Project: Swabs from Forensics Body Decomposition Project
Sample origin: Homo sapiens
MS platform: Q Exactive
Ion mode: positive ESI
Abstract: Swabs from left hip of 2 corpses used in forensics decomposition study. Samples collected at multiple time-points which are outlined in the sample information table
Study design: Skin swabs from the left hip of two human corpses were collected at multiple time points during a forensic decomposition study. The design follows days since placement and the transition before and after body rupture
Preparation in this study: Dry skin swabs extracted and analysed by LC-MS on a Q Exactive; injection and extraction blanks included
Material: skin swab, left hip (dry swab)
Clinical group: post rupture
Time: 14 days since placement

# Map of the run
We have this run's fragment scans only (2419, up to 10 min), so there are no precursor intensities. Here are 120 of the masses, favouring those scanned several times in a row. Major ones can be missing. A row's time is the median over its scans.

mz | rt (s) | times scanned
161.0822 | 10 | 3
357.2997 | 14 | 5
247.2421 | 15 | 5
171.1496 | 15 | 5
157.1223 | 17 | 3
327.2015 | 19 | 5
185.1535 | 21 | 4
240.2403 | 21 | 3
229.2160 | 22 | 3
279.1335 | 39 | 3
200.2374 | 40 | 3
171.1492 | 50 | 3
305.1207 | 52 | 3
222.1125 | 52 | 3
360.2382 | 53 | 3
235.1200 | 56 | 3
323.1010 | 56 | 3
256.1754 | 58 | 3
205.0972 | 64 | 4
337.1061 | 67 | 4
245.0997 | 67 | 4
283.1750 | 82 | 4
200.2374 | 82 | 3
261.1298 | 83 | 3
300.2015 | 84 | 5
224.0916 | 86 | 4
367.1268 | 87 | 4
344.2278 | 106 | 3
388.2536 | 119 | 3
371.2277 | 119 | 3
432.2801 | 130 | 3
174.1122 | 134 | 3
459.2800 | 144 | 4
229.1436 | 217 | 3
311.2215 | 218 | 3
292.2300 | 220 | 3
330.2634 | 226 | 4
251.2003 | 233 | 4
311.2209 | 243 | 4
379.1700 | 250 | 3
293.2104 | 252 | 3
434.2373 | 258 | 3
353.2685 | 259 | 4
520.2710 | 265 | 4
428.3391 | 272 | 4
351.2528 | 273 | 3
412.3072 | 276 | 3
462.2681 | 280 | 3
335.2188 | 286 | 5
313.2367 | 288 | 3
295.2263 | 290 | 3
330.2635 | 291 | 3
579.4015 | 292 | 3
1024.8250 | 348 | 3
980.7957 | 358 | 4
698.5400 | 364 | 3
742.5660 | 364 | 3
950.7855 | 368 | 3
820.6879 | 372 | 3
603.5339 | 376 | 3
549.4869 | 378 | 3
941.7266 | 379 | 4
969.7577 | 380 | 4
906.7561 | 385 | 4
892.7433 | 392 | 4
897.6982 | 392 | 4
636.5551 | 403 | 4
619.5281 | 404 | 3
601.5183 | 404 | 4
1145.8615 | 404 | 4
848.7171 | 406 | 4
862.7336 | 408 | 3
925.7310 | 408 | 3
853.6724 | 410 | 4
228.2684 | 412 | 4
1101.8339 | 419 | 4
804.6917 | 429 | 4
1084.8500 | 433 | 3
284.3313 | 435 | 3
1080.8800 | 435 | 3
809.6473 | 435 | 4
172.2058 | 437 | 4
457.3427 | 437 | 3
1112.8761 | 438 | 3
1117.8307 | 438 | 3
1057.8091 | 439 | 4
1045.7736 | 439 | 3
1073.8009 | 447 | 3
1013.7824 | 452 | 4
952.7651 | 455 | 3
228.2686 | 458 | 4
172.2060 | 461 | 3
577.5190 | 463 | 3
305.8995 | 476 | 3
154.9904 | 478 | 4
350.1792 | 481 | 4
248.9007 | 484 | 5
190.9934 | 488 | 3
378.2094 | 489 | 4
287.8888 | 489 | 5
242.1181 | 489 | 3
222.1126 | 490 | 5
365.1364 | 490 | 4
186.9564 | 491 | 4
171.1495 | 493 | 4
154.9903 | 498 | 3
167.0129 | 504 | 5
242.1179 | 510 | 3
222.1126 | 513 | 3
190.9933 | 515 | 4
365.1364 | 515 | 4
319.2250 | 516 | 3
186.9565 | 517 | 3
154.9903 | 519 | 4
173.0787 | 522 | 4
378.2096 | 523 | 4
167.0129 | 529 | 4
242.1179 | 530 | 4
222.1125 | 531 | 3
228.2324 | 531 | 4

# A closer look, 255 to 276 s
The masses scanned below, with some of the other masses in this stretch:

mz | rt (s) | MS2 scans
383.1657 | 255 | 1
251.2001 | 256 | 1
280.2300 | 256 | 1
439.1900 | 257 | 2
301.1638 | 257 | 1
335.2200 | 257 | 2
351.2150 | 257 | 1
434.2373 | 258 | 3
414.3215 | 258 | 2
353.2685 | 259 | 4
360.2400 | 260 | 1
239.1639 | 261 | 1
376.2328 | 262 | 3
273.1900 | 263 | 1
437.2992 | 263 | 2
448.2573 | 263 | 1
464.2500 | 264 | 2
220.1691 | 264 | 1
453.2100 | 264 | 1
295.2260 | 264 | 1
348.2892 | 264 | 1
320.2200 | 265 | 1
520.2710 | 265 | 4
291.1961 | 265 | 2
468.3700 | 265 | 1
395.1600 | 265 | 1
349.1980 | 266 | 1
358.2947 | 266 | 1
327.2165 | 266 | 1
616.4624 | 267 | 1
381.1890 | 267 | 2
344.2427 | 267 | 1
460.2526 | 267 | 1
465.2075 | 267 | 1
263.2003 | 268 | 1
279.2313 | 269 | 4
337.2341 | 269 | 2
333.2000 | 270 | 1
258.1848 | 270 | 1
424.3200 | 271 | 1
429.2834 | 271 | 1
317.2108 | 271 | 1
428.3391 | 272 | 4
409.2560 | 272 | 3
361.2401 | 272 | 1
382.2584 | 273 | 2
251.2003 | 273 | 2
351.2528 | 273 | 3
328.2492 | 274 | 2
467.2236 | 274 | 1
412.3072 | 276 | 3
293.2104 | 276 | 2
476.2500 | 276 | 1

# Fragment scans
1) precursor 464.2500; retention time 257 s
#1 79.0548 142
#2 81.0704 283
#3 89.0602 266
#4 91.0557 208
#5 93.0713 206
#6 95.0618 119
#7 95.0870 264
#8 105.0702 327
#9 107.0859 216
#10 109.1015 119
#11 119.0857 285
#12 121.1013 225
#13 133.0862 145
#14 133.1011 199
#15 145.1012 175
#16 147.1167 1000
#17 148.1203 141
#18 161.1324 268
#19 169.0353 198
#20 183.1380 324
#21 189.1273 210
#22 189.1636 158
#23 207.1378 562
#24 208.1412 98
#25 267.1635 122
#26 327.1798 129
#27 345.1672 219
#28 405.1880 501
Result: Ion C21H38NO10+, likely [M+NH4]+ of C21H34O10; structure open. (p = 0.98)

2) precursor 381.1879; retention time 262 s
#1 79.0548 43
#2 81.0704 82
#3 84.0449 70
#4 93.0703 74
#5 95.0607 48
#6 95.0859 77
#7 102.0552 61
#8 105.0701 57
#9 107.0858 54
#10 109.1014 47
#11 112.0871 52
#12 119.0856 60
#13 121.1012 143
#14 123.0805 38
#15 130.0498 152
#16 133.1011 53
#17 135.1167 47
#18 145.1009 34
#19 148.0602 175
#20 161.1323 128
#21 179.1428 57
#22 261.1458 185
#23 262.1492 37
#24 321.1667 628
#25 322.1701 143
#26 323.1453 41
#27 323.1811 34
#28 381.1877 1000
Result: Ion C18H30NaO7+, likely [M+Na]+ of C18H30O7; structure open. (p = 0.95)

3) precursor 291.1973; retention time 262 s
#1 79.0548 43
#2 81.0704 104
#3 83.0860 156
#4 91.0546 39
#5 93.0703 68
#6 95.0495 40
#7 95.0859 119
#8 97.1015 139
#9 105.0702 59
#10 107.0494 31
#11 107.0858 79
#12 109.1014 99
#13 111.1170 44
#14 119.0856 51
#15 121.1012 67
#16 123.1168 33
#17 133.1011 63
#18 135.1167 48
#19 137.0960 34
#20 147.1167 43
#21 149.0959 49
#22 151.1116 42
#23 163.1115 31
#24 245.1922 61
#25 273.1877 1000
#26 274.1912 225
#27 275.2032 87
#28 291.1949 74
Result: Ranked ion formulas (unconfirmed): C15H31O3S+ 0.20. Precursor loses H2O to 273.1877. Small ions: 109.1014 C8H13+, 97.1015 C7H13+, 95.0859 C7H11+, 83.0860 C6H11+, 81.0704 C6H9+.

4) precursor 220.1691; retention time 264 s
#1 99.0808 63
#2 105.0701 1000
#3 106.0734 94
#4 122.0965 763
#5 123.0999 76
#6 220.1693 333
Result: Ion C14H22NO+, likely [M+H]+ of C14H21NO; structure open. (p = 1.00). Likely class: Fatty Acyls.
Possible structures for C14H21NO [M+H]+ (probability): 3-methyl-N-(2-phenylethyl)pentanamide, CCC(C)CC(=O)NCCc1ccccc1 (0.13); Phenylethylamide 219.2, CCCCCC(=O)NCCc1ccccc1 (0.09); none of these (0.78)

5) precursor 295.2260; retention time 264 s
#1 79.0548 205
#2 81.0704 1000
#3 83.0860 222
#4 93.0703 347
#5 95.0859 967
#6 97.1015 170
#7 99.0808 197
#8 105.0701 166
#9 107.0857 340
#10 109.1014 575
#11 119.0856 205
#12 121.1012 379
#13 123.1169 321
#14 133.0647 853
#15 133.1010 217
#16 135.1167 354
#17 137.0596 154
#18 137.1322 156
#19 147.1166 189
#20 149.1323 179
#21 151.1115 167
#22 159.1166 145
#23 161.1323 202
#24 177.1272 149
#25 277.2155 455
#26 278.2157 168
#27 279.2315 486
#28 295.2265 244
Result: Fragment formulas: 133.0647 C9H9O+, 95.0859 C7H11+, 81.0704 C6H9+. Ion C18H31O3+, likely [M+H]+ of C18H30O3; structure open. (p = 0.90)

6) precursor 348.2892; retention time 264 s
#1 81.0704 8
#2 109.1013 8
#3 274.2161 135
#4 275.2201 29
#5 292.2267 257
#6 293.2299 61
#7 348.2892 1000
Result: Peaks explained: 292.2267 C18H30NO2+, 274.2161 C18H28NO+. The ion is C22H38NO2+. (p = 1.00)

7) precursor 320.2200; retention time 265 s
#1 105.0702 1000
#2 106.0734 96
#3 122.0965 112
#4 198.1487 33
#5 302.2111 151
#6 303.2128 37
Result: Ion C19H30NO3+, likely [M+H]+ of C19H29NO3; structure open. (p = 0.90).
Possible structures for C19H29NO3 [M+H]+ (probability): O=C(O)CCCCCCCCCC(=O)NCCc1ccccc1 (in silico) (0.18); none of these (0.82)

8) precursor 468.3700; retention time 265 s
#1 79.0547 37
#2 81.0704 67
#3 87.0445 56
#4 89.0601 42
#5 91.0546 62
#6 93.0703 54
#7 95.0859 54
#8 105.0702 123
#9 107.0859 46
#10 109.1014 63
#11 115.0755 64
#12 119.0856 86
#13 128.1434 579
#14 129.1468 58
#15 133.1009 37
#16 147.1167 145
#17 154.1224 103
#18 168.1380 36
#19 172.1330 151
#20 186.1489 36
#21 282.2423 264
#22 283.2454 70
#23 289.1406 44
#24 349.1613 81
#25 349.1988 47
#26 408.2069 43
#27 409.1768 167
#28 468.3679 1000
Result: Ranked ion formulas (unconfirmed): C27H50NO5+ 0.26. Small ions: 147.1167 C11H15+, 128.1434 C8H18N+, 119.0856 C9H11+, 105.0702 C8H9+, 81.0704 C6H9+.

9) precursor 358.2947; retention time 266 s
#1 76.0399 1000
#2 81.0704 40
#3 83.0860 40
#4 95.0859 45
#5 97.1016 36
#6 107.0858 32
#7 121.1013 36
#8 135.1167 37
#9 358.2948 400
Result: Peaks explained: 95.0859 C7H11+, 76.0399 C2H6NO2+. The ion is C20H40NO4+. (p = 1.00) Likely class: Carboxylic acids and derivatives.

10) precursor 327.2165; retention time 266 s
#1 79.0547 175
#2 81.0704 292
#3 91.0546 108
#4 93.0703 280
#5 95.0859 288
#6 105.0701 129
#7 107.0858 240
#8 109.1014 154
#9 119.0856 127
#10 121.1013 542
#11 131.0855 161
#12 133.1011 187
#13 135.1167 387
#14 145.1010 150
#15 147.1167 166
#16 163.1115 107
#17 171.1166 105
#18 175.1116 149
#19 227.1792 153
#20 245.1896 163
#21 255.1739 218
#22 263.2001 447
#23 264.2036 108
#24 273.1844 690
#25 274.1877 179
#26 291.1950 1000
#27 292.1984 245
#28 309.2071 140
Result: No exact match. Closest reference: FA 18:2;O3 ([M+H-H2O]+ 311.2217), shifted by +15.9949 (+O). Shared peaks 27, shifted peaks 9. Ion formula C18H31O5+. The link is tentative.

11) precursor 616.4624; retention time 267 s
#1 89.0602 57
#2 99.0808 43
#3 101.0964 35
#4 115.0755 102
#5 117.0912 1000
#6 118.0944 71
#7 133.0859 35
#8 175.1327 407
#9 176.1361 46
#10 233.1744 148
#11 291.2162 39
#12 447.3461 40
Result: Fragments: 233.1744 C12H25O4+, 175.1327 C9H19O3+, 117.0912 C6H13O2+, 115.0755 C6H11O2+. PPG (10), CC(O)COC(C)COC(C)COC(C)COC(C)COC(C)COC(C)COC(C)COC(C)COC(C)CO or a close isomer (C30H62O11, [M+NH4]+). (p = 0.94). Likely class: Organooxygen compounds.
Possible structures for C30H62O11 [M+NH4]+ (probability): PPG (10), CC(O)COC(C)COC(C)COC(C)COC(C)COC(C)COC(C)COC(C)COC(C)COC(C)CO (0.47); CC(O)COC(C)COC(C)COC(C)COC(C)COCC(C)OCC(C)OCC(C)OCC(C)OCC(C)O (0.10); none of these (0.43)

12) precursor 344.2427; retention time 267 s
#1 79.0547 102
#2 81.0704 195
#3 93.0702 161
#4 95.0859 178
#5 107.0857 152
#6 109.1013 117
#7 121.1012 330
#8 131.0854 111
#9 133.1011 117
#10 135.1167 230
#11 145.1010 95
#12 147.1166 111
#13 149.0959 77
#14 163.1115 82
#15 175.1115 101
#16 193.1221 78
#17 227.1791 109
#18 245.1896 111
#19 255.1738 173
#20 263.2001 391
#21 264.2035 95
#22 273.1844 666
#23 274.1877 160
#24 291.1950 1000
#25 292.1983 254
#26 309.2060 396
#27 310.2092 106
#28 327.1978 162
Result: Ion C18H34NO5+, likely [M+NH4]+ of C18H30O5; structure open. (p = 0.99)

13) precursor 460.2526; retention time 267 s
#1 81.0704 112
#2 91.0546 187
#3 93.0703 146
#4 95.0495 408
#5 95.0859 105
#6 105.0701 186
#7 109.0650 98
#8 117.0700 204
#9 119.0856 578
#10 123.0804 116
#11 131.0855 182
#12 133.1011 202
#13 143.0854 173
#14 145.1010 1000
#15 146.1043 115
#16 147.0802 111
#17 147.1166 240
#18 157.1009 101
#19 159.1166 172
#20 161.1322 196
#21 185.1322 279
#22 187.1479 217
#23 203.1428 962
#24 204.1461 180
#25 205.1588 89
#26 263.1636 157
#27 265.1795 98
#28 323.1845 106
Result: Assigned ions: 203.1428 C14H19O+, 145.1010 C11H13+, 119.0856 C9H11+. Ion C22H38NO9+, likely [M+NH4]+ of C22H34O9; structure open. (p = 0.95)

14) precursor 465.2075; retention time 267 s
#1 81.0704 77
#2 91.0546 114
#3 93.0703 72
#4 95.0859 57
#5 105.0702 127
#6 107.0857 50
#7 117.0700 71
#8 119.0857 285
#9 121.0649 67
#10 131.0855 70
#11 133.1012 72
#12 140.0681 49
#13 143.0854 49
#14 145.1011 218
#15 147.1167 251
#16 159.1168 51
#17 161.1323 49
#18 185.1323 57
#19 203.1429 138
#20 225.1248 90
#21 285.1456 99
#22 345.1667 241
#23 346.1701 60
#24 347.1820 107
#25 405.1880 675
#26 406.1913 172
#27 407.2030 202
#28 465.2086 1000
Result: Appears at about the same time as scan 13, and the two masses fit one molecule, C22H34O9, as [M+NH4]+ there and [M+Na]+ here. The ion is then C22H34NaO9+.

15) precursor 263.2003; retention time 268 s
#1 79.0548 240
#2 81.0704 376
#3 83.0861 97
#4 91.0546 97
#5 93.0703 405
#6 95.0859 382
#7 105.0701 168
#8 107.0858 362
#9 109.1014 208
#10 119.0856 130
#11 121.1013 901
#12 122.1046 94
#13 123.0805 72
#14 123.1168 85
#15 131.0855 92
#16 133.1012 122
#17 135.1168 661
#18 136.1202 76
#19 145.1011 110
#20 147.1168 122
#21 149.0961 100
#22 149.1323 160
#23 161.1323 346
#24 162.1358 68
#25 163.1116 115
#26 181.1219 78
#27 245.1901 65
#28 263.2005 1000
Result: The ion is C17H27O2+. (p = 1.00)

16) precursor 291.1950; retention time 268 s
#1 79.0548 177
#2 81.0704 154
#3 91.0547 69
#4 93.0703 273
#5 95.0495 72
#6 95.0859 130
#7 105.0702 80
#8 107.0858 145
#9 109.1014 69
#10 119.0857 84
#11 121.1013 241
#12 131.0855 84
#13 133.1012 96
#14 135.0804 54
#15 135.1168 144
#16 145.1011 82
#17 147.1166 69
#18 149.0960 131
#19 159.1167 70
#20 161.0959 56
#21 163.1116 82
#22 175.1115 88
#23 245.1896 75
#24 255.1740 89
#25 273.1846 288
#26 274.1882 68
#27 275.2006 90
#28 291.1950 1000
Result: Appears at about the same time as scan 12, and the two masses fit one molecule, C18H30O5, as [M+NH4]+ there and [M+H-2H2O]+ here. That would make the ion C18H27O3+.

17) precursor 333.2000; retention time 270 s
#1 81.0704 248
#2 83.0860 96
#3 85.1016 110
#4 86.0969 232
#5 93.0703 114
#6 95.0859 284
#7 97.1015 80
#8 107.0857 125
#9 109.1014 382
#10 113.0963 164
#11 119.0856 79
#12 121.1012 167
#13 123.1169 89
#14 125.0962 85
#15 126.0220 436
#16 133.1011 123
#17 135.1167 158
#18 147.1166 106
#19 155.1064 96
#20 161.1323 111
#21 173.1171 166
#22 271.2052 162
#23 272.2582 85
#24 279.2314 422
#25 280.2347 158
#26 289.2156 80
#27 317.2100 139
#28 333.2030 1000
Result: Small ions: 135.1167 C10H15+, 109.1014 C8H13+, 95.0859 C7H11+, 86.0969 C5H12N+, 81.0704 C6H9+.

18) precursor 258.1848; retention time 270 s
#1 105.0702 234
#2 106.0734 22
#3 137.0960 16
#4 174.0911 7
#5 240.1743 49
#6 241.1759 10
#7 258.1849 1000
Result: Assigned ions: 240.1743 C17H22N+, 137.0960 C9H13O+, 105.0702 C8H9+. Ion C17H24NO+, likely [M+H]+ of C17H23NO; structure open. (p = 0.93)

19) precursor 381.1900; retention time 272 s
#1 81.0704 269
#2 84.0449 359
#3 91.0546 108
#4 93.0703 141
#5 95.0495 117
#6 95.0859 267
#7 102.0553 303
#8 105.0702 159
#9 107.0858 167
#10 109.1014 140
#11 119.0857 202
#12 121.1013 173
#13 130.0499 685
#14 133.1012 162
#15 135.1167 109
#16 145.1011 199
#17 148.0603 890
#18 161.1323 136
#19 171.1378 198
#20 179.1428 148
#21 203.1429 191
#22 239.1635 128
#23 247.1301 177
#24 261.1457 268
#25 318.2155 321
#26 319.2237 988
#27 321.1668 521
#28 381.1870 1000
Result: Ion C18H30NaO7+, likely [M+Na]+ of C18H30O7; structure open. This scan alone may not settle the call. (p = 0.85)

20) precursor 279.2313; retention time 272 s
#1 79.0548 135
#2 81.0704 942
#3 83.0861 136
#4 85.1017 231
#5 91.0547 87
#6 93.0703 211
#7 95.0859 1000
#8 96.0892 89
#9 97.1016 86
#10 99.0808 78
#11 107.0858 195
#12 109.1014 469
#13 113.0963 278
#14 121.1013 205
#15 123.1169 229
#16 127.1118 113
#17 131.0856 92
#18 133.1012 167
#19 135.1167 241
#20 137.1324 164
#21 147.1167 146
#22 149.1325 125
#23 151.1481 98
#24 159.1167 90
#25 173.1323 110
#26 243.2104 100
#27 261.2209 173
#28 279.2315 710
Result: The ion is C18H31O2+. (p = 1.00) Likely class: Fatty Acyls.

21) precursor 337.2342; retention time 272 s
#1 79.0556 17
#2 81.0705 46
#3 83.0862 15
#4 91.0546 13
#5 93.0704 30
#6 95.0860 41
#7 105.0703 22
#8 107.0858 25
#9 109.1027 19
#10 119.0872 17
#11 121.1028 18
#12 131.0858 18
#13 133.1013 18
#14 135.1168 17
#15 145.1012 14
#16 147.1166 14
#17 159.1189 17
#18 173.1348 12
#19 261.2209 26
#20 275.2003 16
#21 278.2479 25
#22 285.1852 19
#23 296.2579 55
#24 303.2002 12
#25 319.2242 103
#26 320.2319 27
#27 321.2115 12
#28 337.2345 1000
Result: Tentatively the lipid FA 18:1;O2 (C18H34O4, [M+Na]+). (p = 0.50)

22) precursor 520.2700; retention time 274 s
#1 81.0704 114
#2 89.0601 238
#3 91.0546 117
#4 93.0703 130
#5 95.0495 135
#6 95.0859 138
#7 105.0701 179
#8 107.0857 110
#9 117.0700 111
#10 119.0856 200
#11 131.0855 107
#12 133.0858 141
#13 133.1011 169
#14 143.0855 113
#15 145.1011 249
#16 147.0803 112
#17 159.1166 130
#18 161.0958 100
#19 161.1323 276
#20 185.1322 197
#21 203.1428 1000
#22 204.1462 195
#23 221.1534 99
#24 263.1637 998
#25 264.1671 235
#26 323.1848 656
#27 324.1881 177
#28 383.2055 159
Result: Small ions: 161.1323 C12H17+, 145.1011 C11H13+, 119.0856 C9H11+, 105.0701 C8H9+, 89.0601 C4H9O2+.

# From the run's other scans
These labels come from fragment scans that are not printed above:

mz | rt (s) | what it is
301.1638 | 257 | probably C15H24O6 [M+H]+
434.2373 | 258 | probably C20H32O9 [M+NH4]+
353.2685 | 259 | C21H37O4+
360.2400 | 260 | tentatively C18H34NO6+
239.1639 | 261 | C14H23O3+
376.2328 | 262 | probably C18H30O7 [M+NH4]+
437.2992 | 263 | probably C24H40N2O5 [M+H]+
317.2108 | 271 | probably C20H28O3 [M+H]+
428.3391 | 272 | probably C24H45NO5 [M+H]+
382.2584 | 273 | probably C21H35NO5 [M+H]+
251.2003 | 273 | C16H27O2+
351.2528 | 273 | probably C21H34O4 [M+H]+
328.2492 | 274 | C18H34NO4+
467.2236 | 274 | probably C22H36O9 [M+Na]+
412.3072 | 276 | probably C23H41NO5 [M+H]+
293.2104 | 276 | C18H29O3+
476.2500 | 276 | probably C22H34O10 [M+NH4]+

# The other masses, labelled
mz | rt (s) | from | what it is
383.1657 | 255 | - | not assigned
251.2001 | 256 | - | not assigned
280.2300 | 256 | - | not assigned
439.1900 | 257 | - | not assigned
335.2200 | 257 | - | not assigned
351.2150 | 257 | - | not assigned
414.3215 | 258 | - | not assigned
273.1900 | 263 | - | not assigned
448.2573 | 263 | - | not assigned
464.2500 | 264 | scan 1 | probably C21H34O10 [M+NH4]+
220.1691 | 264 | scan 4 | probably C14H21NO [M+H]+
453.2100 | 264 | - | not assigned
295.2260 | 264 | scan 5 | probably C18H30O3 [M+H]+
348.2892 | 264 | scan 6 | C22H38NO2+
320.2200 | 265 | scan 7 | probably C19H29NO3 [M+H]+
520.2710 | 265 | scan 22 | not assigned
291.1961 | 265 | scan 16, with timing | probably [M+H-2H2O]+ of the molecule that gives 344.2427 (C18H30O5)
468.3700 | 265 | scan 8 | not assigned
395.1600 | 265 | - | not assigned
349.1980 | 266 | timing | probably [M+Na]+ of the molecule that gives 344.2427 (C18H30O5)
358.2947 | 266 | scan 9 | C20H40NO4+
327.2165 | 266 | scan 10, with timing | probably [M+H]+ of the molecule that gives 344.2427 (C18H30O5)
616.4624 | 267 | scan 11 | PPG (10) or an isomer, C30H62O11 [M+NH4]+, usually a lab contaminant
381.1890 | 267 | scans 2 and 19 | probably C18H30O7 [M+Na]+
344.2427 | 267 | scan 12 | probably C18H30O5 [M+NH4]+
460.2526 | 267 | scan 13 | probably C22H34O9 [M+NH4]+
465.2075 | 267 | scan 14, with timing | probably [M+Na]+ of the molecule that gives 460.2526 (C22H34O9)
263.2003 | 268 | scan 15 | C17H27O2+
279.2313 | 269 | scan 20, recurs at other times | C18H31O2+ (perhaps background, or a peak's tail)
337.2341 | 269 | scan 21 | tentatively FA 18:1;O2, C18H34O4 [M+Na]+
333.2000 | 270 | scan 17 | not assigned
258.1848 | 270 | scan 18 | probably C17H23NO [M+H]+
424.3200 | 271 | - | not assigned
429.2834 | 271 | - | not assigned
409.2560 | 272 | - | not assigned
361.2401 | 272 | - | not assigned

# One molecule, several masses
- At 267 s, 4 masses probably come from one molecule, C18H30O5: 344.2427 [M+NH4]+, 327.2165 [M+H]+, 349.1980 [M+Na]+ and 291.1961 [M+H-2H2O]+.
- At 267 s, 2 masses probably come from one molecule, C22H34O9: 460.2526 [M+NH4]+ and 465.2075 [M+Na]+.